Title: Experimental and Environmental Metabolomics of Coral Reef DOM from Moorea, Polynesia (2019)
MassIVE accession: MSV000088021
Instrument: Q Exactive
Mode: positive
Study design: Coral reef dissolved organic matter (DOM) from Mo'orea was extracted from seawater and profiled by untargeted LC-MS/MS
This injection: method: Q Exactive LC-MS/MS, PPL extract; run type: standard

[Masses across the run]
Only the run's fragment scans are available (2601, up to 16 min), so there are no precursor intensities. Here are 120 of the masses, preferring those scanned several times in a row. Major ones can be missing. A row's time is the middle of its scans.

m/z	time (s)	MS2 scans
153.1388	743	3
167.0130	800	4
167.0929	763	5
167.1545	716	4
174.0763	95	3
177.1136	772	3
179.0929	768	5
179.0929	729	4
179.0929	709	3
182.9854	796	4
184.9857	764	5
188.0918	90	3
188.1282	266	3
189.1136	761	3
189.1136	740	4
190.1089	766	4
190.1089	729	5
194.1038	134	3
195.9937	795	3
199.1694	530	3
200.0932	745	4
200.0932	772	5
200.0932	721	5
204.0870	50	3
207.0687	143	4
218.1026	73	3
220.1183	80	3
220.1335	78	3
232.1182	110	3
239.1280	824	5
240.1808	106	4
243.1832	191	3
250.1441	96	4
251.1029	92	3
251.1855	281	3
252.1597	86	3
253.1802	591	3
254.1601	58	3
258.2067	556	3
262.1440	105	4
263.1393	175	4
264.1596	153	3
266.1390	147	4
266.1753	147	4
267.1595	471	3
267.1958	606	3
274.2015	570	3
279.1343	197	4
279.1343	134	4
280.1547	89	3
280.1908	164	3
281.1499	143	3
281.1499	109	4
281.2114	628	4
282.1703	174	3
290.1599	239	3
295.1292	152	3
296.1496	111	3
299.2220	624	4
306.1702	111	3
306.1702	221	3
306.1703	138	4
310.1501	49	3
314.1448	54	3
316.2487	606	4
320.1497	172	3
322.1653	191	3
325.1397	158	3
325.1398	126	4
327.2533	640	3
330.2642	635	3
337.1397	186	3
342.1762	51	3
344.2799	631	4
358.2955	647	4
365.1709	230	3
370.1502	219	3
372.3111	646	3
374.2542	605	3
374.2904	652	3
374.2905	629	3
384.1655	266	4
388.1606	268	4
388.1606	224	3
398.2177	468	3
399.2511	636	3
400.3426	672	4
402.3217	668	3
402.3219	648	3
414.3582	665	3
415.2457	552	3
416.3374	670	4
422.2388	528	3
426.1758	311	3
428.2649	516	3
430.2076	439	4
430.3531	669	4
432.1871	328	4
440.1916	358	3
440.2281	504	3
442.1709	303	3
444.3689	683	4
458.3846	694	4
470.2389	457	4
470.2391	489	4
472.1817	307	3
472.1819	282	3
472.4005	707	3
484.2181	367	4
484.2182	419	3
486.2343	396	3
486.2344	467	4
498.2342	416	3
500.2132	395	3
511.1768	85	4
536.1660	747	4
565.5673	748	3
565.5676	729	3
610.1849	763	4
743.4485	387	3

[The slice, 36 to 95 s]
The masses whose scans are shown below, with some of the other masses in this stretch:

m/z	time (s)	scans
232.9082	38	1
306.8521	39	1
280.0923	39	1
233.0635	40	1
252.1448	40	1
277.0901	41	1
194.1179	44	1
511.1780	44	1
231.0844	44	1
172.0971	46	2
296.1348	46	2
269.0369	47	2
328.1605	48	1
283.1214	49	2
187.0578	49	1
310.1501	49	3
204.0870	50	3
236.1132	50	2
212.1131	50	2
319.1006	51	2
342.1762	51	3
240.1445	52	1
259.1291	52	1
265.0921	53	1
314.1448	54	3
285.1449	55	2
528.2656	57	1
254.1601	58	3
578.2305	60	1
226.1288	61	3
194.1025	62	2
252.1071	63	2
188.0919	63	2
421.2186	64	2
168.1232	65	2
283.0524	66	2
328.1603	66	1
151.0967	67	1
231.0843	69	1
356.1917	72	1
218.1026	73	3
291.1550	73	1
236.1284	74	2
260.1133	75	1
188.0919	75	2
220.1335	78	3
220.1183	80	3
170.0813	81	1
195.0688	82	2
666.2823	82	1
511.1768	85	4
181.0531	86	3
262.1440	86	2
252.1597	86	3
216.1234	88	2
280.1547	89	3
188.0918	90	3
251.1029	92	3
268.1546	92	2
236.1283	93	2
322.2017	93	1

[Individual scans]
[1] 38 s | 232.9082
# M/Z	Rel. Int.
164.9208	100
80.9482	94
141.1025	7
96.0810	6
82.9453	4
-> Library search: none. No confident formula.

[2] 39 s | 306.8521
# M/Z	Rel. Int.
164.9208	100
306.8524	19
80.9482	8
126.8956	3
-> Likely inorganic or metal-containing ion. Estimated probability 0.80.

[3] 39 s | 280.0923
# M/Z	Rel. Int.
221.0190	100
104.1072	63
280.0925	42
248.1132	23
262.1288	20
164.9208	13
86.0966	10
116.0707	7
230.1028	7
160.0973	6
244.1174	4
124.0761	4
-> [M+Na]+ of C8H20NO6P; best candidate, uncertain: Glycero-3-phosphocholine, C[N+](C)(C)CCOP(=O)([O-])OCC(O)CO. Estimated probability 0.62. Class: Glycerophospholipids.
Possible structures for C8H20NO6P [M+Na]+ (probability): 0.62 Glycero-3-phosphocholine, C[N+](C)(C)CCOP(=O)([O-])OCC(O)CO | 0.04 beta-glycerylphosphocholine, C[N+](C)(C)CCOP(=O)([O-])OC(CO)CO | 0.34 other
Peak formulas, by exact mass: m/z 280.0925 C8H20NNaO6P+ precursor | m/z 221.0190 C5H11NaO6P+ loss of C3H9N | m/z 160.0973 C7H14NO3+ | m/z 116.0707 C5H10NO2+ | m/z 104.1072 C5H14NO+ | m/z 86.0966 C5H12N+

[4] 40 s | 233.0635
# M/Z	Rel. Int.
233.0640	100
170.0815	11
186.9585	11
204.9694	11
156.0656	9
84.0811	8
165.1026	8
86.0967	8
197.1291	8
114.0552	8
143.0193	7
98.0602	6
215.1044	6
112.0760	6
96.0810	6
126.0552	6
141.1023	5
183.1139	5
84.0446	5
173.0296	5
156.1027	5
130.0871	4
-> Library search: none. No confident formula. Small ions: 156.0656 C7H10NO3+, 126.0552 C6H8NO2+, 114.0552 C5H8NO2+, 112.0760 C6H10NO+, 98.0602 C5H8NO+, 84.0446 C4H6NO+. Often a marker: 84.0446 (glutamate or glutamine fragment); isomers are possible.

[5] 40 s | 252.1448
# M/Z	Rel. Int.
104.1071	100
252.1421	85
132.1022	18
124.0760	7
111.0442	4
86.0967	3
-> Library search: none. Candidate ion formulas, none certain: C10H22NO6+ 0.49. Small ions: 132.1022 C6H14NO2+, 104.1071 C5H14NO+. Often a marker: 104.1071 (choline); isomers are possible.

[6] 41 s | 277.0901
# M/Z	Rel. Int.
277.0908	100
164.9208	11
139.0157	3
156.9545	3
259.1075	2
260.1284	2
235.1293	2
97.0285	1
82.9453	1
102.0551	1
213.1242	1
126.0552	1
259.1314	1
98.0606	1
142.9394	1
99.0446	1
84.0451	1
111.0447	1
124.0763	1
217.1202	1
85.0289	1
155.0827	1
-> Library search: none. No confident formula. Small ions: 126.0552 C6H8NO2+, 124.0763 C7H10NO+, 102.0551 C4H8NO2+, 99.0446 C5H7O2+, 98.0606 C5H8NO+, 97.0285 C5H5O2+, 85.0289 C4H5O2+.

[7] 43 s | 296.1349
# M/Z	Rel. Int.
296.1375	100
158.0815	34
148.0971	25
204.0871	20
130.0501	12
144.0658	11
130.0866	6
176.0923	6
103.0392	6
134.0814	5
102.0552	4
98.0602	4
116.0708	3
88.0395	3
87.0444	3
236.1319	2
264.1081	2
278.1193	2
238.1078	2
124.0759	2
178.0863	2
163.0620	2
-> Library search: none. Candidate ion formulas, none certain: C11H22NO8+ 0.37. Precursor loses C6H10O5 to 134.0814, C6H12O6 to 116.0708. Small ions: 158.0815 C7H12NO3+, 148.0971 C6H14NO3+, 144.0658 C6H10NO3+, 134.0814 C5H12NO3+, 130.0866 C6H12NO2+, 130.0501 C5H8NO3+, 116.0708 C5H10NO2+, 103.0392 C4H7O3+, 102.0552 C4H8NO2+, 98.0602 C5H8NO+, 88.0395 C3H6NO2+, 87.0444 C4H7O2+.

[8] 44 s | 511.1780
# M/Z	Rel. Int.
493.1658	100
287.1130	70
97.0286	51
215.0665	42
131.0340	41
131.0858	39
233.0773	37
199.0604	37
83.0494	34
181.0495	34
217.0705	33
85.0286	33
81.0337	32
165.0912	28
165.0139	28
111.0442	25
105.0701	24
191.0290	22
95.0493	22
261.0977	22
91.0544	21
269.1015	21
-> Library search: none. Candidate ion formulas, none certain: C19H31N2O14+ 0.78. Assuming C19H31N2O14+: peaks explained: 493.1658 C19H29N2O13+, 287.1130 C13H19O7+, 269.1015 C13H17O6+, 261.0977 C11H17O7+, 233.0773 C8H13N2O6+, 217.0705 C9H13O6+, 215.0665 C8H11N2O5+, 199.0604 C9H11O5+, 181.0495 C9H9O4+, 165.0912 C10H13O2+, 165.0139 C3H5N2O6+, 131.0858 C10H11+, 131.0340 C5H7O4+, 111.0442 C6H7O2+, 105.0701 C8H9+, 97.0286 C5H5O2+, 95.0493 C6H7O+, 91.0544 C7H7+, 85.0286 C4H5O2+, 83.0494 C5H7O+, 81.0337 C5H5O+.

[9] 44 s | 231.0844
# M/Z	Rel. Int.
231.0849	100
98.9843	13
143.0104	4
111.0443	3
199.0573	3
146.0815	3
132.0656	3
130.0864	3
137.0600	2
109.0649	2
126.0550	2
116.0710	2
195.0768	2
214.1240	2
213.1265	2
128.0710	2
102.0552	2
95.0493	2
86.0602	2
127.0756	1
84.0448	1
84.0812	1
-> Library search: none. No confident formula. Precursor loses CH4O to 199.0573. Small ions: 128.0710 C6H10NO2+, 126.0550 C6H8NO2+, 109.0649 C7H9O+, 102.0552 C4H8NO2+, 95.0493 C6H7O+, 86.0602 C4H8NO+, 84.0812 C5H10N+, 84.0448 C4H6NO+.

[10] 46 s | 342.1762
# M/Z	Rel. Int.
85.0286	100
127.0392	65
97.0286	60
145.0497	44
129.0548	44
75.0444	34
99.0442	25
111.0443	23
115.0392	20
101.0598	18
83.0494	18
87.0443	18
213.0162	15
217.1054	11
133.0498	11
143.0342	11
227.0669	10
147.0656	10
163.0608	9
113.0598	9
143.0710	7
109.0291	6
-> C13H28NO9+; most likely C13H24O9 as [M+NH4]+. No structure assigned. Estimated probability 0.90.
Peak formulas, by exact mass: m/z 163.0608 C6H11O5+ | m/z 147.0656 C6H11O4+ | m/z 145.0497 C6H9O4+ | m/z 143.0710 C7H11O3+ | m/z 143.0342 C6H7O4+ | m/z 133.0498 C5H9O4+ | m/z 129.0548 C6H9O3+ | m/z 127.0392 C6H7O3+ | m/z 115.0392 C5H7O3+ | m/z 113.0598 C6H9O2+ | m/z 111.0443 C6H7O2+ | m/z 109.0291 C6H5O2+ | m/z 101.0598 C5H9O2+ | m/z 99.0442 C5H7O2+ | m/z 97.0286 C5H5O2+ | m/z 87.0443 C4H7O2+ | m/z 85.0286 C4H5O2+ | m/z 83.0494 C5H7O+ | m/z 75.0444 C3H7O2+

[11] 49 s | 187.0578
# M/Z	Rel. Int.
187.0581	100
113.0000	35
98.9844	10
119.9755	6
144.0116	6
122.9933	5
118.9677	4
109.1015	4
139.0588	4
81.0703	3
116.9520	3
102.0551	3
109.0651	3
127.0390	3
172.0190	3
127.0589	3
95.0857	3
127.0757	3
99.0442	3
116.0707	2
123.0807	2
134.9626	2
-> Tentative composition C6H12NaO5+. This scan alone may not settle the call.

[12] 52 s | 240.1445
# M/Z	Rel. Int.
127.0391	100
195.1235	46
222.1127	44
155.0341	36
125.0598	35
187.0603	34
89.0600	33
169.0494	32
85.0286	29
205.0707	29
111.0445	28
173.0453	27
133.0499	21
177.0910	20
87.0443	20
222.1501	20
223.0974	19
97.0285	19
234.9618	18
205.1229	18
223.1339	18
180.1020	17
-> Tentative composition C9H22NO6+. This spectrum alone may not be enough to confirm it.

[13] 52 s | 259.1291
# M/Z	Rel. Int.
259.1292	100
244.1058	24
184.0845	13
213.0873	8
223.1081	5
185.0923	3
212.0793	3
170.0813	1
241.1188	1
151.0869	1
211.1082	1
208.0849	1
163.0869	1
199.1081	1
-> C11H19N2O5+; most likely C11H18N2O5 as [M+H]+. No structure assigned. Estimated probability 1.00.
Possible structures for C11H18N2O5 [M+H]+ (probability): 0.29 aplysiapalythine C, CN=C1CC(O)(CO)CC(NCC(=O)O)=C1OC | 0.06 COC1=C(NC=C(O)CO)CC(O)(CO)CC1=N (in silico) | 0.65 other
Peak formulas, by exact mass: m/z 259.1292 C11H19N2O5+ precursor | m/z 244.1058 C10H16N2O5+• | m/z 241.1188 C11H17N2O4+ loss of H2O | m/z 223.1081 C11H15N2O3+ loss of 2 H2O | m/z 213.0873 C9H13N2O4+ loss of C2H6O | m/z 212.0793 C9H12N2O4+• | m/z 211.1082 C10H15N2O3+ loss of CH4O2 | m/z 185.0923 C8H13N2O3+ loss of C3H6O2 | m/z 184.0845 C8H12N2O3+• | m/z 170.0813 C8H12NO3+ loss of C3H7NO2 | m/z 163.0869 C9H11N2O+ | m/z 151.0869 C8H11N2O+

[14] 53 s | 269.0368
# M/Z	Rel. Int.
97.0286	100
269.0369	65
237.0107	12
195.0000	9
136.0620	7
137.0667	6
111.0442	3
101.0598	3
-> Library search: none. Candidate ion formulas, none certain: C16H10ClO2+ 0.29; C15H10O3P+ 0.13. Precursor loses CH4O to 237.0107.

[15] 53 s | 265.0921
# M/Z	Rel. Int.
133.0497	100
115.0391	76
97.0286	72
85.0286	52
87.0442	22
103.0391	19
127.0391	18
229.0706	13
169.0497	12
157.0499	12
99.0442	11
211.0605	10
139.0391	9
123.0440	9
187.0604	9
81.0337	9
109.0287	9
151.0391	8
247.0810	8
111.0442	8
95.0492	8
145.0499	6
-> The ion is C10H17O8+. Estimated probability 0.99.
Peak formulas, by exact mass: m/z 247.0810 C10H15O7+ loss of H2O | m/z 229.0706 C10H13O6+ loss of 2 H2O | m/z 211.0605 C10H11O5+ loss of 3 H2O | m/z 187.0604 C8H11O5+ loss of C2H6O3 | m/z 169.0497 C8H9O4+ | m/z 157.0499 C7H9O4+ | m/z 151.0391 C8H7O3+ | m/z 145.0499 C6H9O4+ | m/z 139.0391 C7H7O3+ | m/z 133.0497 C5H9O4+ | m/z 127.0391 C6H7O3+ | m/z 123.0440 C7H7O2+ | m/z 115.0391 C5H7O3+ | m/z 111.0442 C6H7O2+ | m/z 109.0287 C6H5O2+ | m/z 103.0391 C4H7O3+ | m/z 99.0442 C5H7O2+ | m/z 97.0286 C5H5O2+ | m/z 95.0492 C6H7O+ | m/z 87.0442 C4H7O2+ | m/z 85.0286 C4H5O2+ | m/z 81.0337 C5H5O+

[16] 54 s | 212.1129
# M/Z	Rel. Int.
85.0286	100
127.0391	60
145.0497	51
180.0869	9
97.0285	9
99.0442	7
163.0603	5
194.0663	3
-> Tentatively Methyl beta-galactoside, COC1OC(CO)C(O)C(O)C1O or a related isomer (C7H14O6, [M+NH4]+). Estimated probability 0.50. Class: Organooxygen compounds.
Peak formulas, by exact mass: m/z 180.0869 C6H14NO5+ loss of CH4O | m/z 163.0603 C6H11O5+ | m/z 145.0497 C6H9O4+ | m/z 127.0391 C6H7O3+ | m/z 99.0442 C5H7O2+ | m/z 97.0285 C5H5O2+ | m/z 85.0286 C4H5O2+

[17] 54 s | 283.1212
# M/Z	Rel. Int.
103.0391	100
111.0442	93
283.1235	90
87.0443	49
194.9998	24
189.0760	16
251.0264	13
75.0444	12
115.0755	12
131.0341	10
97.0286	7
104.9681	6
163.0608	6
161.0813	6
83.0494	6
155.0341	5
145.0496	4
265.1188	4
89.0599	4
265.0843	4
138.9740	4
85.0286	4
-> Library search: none. Candidate ion formulas, none certain: C11H23O6S+ 0.69. Top candidate: [M+H]+ of C11H22O6S. Assuming C11H23O6S+: peaks explained: 189.0760 C8H13O5+, 163.0608 C6H11O5+, 161.0813 C7H13O4+, 155.0341 C7H7O4+, 145.0496 C6H9O4+, 131.0341 C5H7O4+, 115.0755 C6H11O2+, 111.0442 C6H7O2+, 103.0391 C4H7O3+, 97.0286 C5H5O2+, 89.0599 C4H9O2+, 87.0443 C4H7O2+, 83.0494 C5H7O+, 75.0444 C3H7O2+.

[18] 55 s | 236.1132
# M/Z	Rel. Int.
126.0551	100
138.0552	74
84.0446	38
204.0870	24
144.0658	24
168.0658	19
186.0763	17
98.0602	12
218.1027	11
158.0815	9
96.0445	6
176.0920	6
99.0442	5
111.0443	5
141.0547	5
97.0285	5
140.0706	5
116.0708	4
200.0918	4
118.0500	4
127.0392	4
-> [M+H]+ of C9H17NO6; probably Methyl 2-acetamido-2-deoxy-glucopyranoside, COC1OC(CO)C(O)C(O)C1NC(C)=O or a near isomer. Estimated probability 0.77. Class: Organooxygen compounds.
Peak formulas, by exact mass: m/z 218.1027 C9H16NO5+ loss of H2O | m/z 204.0870 C8H14NO5+ loss of CH4O | m/z 200.0918 C9H14NO4+ loss of 2 H2O | m/z 186.0763 C8H12NO4+ | m/z 176.0920 C7H14NO4+ loss of C2H4O2 | m/z 168.0658 C8H10NO3+ | m/z 158.0815 C7H12NO3+ loss of C2H6O3 | m/z 144.0658 C6H10NO3+ loss of C3H8O3 | m/z 141.0547 C7H9O3+ | m/z 140.0706 C7H10NO2+ | m/z 138.0552 C7H8NO2+ | m/z 126.0551 C6H8NO2+ | m/z 116.0708 C5H10NO2+ | m/z 111.0443 C6H7O2+ | m/z 99.0442 C5H7O2+ | m/z 98.0602 C5H8NO+ | m/z 97.0285 C5H5O2+ | m/z 96.0445 C5H6NO+ | m/z 84.0446 C4H6NO+

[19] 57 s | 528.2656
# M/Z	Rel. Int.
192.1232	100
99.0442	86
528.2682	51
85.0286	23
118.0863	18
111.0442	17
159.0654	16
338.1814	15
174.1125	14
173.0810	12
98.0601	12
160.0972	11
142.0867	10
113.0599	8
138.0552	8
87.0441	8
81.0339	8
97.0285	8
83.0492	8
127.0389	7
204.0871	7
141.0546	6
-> C22H42NO13+; most likely C22H41NO13 as [M+H]+. No structure assigned. Estimated probability 0.93. Class: Organooxygen compounds.
Peak formulas, by exact mass: m/z 528.2682 C22H42NO13+ precursor | m/z 338.1814 C14H28NO8+ | m/z 204.0871 C8H14NO5+ | m/z 192.1232 C8H18NO4+ | m/z 174.1125 C8H16NO3+ | m/z 173.0810 C8H13O4+ | m/z 160.0972 C7H14NO3+ | m/z 159.0654 C7H11O4+ | m/z 142.0867 C7H12NO2+ | m/z 141.0546 C7H9O3+ | m/z 138.0552 C7H8NO2+ | m/z 127.0389 C6H7O3+ | m/z 118.0863 C5H12NO2+ | m/z 113.0599 C6H9O2+ | m/z 111.0442 C6H7O2+ | m/z 99.0442 C5H7O2+ | m/z 98.0601 C5H8NO+ | m/z 97.0285 C5H5O2+ | m/z 87.0441 C4H7O2+ | m/z 85.0286 C4H5O2+ | m/z 83.0492 C5H7O+ | m/z 81.0339 C5H5O+

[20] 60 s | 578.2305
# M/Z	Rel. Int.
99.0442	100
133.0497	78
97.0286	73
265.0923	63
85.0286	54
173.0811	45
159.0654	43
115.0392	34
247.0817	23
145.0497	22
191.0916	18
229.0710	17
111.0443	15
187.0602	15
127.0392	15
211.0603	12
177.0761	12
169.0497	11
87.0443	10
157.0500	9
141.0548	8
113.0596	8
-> C21H40NO17+; most likely C21H36O17 as [M+NH4]+. No structure assigned. Estimated probability 0.95. Class: Organooxygen compounds.
Peak formulas, by exact mass: m/z 265.0923 C10H17O8+ | m/z 247.0817 C10H15O7+ | m/z 229.0710 C10H13O6+ | m/z 211.0603 C10H11O5+ | m/z 191.0916 C8H15O5+ | m/z 187.0602 C8H11O5+ | m/z 177.0761 C7H13O5+ | m/z 173.0811 C8H13O4+ | m/z 169.0497 C8H9O4+ | m/z 159.0654 C7H11O4+ | m/z 157.0500 C7H9O4+ | m/z 145.0497 C6H9O4+ | m/z 141.0548 C7H9O3+ | m/z 133.0497 C5H9O4+ | m/z 127.0392 C6H7O3+ | m/z 115.0392 C5H7O3+ | m/z 113.0596 C6H9O2+ | m/z 111.0443 C6H7O2+ | m/z 99.0442 C5H7O2+ | m/z 97.0286 C5H5O2+ | m/z 87.0443 C4H7O2+ | m/z 85.0286 C4H5O2+

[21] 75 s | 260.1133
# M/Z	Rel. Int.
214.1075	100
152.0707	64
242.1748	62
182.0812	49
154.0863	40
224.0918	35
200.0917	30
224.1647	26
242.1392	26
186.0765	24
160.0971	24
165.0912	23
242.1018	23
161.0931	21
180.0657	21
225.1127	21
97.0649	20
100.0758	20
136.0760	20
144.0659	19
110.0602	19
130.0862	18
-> C11H18NO6+; most likely C11H17NO6 as [M+H]+. No structure assigned. Estimated probability 0.88. Class: Carboxylic acids and derivatives.
Peak formulas, by exact mass: m/z 242.1018 C11H16NO5+ loss of H2O | m/z 224.0918 C11H14NO4+ loss of 2 H2O | m/z 214.1075 C10H16NO4+ loss of CH2O2 | m/z 200.0917 C9H14NO4+ loss of C2H4O2 | m/z 186.0765 C8H12NO4+ loss of C3H6O2 | m/z 182.0812 C9H12NO3+ loss of C2H6O3 | m/z 180.0657 C9H10NO3+ | m/z 165.0912 C10H13O2+ loss of CH5NO4 | m/z 160.0971 C7H14NO3+ | m/z 154.0863 C8H12NO2+ | m/z 152.0707 C8H10NO2+ | m/z 144.0659 C6H10NO3+ | m/z 136.0760 C8H10NO+ | m/z 130.0862 C6H12NO2+ | m/z 110.0602 C6H8NO+ | m/z 100.0758 C5H10NO+ | m/z 97.0649 C6H9O+

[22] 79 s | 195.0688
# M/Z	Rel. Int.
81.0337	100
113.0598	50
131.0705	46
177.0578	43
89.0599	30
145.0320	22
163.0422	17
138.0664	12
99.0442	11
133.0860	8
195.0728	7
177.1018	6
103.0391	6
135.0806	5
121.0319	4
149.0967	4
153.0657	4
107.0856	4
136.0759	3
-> C7H15O4S+; most likely C7H14O4S as [M+H]+. No structure assigned. Estimated probability 0.90.
Peak formulas, by exact mass: m/z 177.0578 C7H13O3S+ loss of H2O | m/z 163.0422 C6H11O3S+ loss of CH4O | m/z 145.0320 C6H9O2S+ | m/z 133.0860 C6H13O3+ loss of CH2OS | m/z 131.0705 C6H11O3+ loss of CH4OS | m/z 121.0319 C4H9O2S+ loss of C3H6O2 | m/z 113.0598 C6H9O2+ | m/z 103.0391 C4H7O3+ loss of C3H8OS | m/z 99.0442 C5H7O2+ | m/z 89.0599 C4H9O2+ | m/z 81.0337 C5H5O+

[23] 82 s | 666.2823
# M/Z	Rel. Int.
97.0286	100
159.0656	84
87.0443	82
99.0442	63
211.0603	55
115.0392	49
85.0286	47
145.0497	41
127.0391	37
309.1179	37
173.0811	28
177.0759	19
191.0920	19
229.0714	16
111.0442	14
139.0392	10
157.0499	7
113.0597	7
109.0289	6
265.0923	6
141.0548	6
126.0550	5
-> C25H48NO19+; most likely C25H44O19 as [M+NH4]+. No structure assigned. Estimated probability 0.98. Class: Organooxygen compounds.
Peak formulas, by exact mass: m/z 309.1179 C12H21O9+ | m/z 265.0923 C10H17O8+ | m/z 229.0714 C10H13O6+ | m/z 211.0603 C10H11O5+ | m/z 191.0920 C8H15O5+ | m/z 177.0759 C7H13O5+ | m/z 173.0811 C8H13O4+ | m/z 159.0656 C7H11O4+ | m/z 157.0499 C7H9O4+ | m/z 145.0497 C6H9O4+ | m/z 141.0548 C7H9O3+ | m/z 139.0392 C7H7O3+ | m/z 127.0391 C6H7O3+ | m/z 115.0392 C5H7O3+ | m/z 113.0597 C6H9O2+ | m/z 111.0442 C6H7O2+ | m/z 109.0289 C6H5O2+ | m/z 99.0442 C5H7O2+ | m/z 97.0286 C5H5O2+ | m/z 87.0443 C4H7O2+ | m/z 85.0286 C4H5O2+

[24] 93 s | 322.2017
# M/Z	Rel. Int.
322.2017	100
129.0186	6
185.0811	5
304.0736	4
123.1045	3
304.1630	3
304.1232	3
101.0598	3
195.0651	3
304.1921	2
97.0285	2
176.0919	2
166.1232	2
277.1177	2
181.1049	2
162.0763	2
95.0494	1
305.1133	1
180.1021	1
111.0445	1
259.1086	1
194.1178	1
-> Tentative composition C18H28NO4+. Estimated probability 0.83.
Peak formulas, by exact mass: m/z 322.2017 C18H28NO4+ precursor | m/z 304.1921 C18H26NO3+ loss of H2O | m/z 195.0651 C10H11O4+ | m/z 194.1178 C11H16NO2+ | m/z 185.0811 C9H13O4+ | m/z 180.1021 C10H14NO2+ | m/z 176.0919 C7H14NO4+ | m/z 166.1232 C10H16NO+ | m/z 162.0763 C6H12NO4+ | m/z 129.0186 C5H5O4+ | m/z 111.0445 C6H7O2+ | m/z 101.0598 C5H9O2+ | m/z 97.0285 C5H5O2+ | m/z 95.0494 C6H7O+

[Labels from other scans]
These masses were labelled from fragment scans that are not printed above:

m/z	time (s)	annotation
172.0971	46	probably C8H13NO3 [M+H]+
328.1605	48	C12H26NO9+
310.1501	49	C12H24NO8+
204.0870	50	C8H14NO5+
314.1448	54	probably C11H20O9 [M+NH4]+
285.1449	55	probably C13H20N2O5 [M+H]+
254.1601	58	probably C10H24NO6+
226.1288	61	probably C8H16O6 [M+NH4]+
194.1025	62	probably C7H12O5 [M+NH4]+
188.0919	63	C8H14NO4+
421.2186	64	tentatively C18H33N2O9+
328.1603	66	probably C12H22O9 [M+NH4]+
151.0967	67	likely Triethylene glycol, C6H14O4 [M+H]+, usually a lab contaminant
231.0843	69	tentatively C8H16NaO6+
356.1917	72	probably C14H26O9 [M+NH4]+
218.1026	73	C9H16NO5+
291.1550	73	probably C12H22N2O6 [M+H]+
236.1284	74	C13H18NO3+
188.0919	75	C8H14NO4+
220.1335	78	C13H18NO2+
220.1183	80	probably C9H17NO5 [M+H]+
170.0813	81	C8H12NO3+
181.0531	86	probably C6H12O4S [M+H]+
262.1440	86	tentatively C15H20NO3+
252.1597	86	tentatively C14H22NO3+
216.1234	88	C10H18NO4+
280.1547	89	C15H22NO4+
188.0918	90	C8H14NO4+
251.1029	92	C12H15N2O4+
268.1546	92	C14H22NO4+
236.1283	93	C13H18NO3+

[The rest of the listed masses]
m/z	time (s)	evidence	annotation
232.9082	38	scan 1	unknown
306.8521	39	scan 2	probably an inorganic or metal-containing ion
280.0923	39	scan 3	tentatively Glycero-3-phosphocholine, C8H20NO6P [M+Na]+
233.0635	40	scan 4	unknown
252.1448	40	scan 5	unknown
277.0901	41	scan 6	unknown
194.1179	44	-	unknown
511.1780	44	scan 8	unknown
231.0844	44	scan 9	unknown
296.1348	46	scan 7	unknown
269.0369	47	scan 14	unknown
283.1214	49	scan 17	unknown
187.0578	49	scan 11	tentatively C6H12NaO5+
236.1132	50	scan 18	likely Methyl 2-acetamido-2-deoxy-glucopyranoside or an isomer, C9H17NO6 [M+H]+
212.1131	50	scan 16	tentatively Methyl beta-galactoside or an isomer, C7H14O6 [M+NH4]+
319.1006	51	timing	probably [M+Na]+ of the molecule that gives 314.1448 (C11H20O9)
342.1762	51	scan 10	probably C13H24O9 [M+NH4]+
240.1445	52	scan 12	tentatively C9H22NO6+
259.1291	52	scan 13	probably C11H18N2O5 [M+H]+
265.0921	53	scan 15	C10H17O8+
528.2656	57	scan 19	probably C22H41NO13 [M+H]+
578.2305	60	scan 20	probably C21H36O17 [M+NH4]+
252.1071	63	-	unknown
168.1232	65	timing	probably [M+NH4]+ of the molecule that gives 151.0967 (likely Triethylene glycol), usually a lab contaminant
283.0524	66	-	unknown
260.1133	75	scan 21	probably C11H17NO6 [M+H]+
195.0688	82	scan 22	probably C7H14O4S [M+H]+
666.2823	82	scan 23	probably C25H44O19 [M+NH4]+
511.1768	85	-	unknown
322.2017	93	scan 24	tentatively C18H28NO4+

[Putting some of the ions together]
- At 54 s, 2 masses probably come from one molecule, C11H20O9: 314.1448 [M+NH4]+ and 319.1006 [M+Na]+.
- At 67 s, 2 masses probably come from one molecule, likely Triethylene glycol (C6H14O4), usually a lab contaminant: 151.0967 [M+H]+ and 168.1232 [M+NH4]+.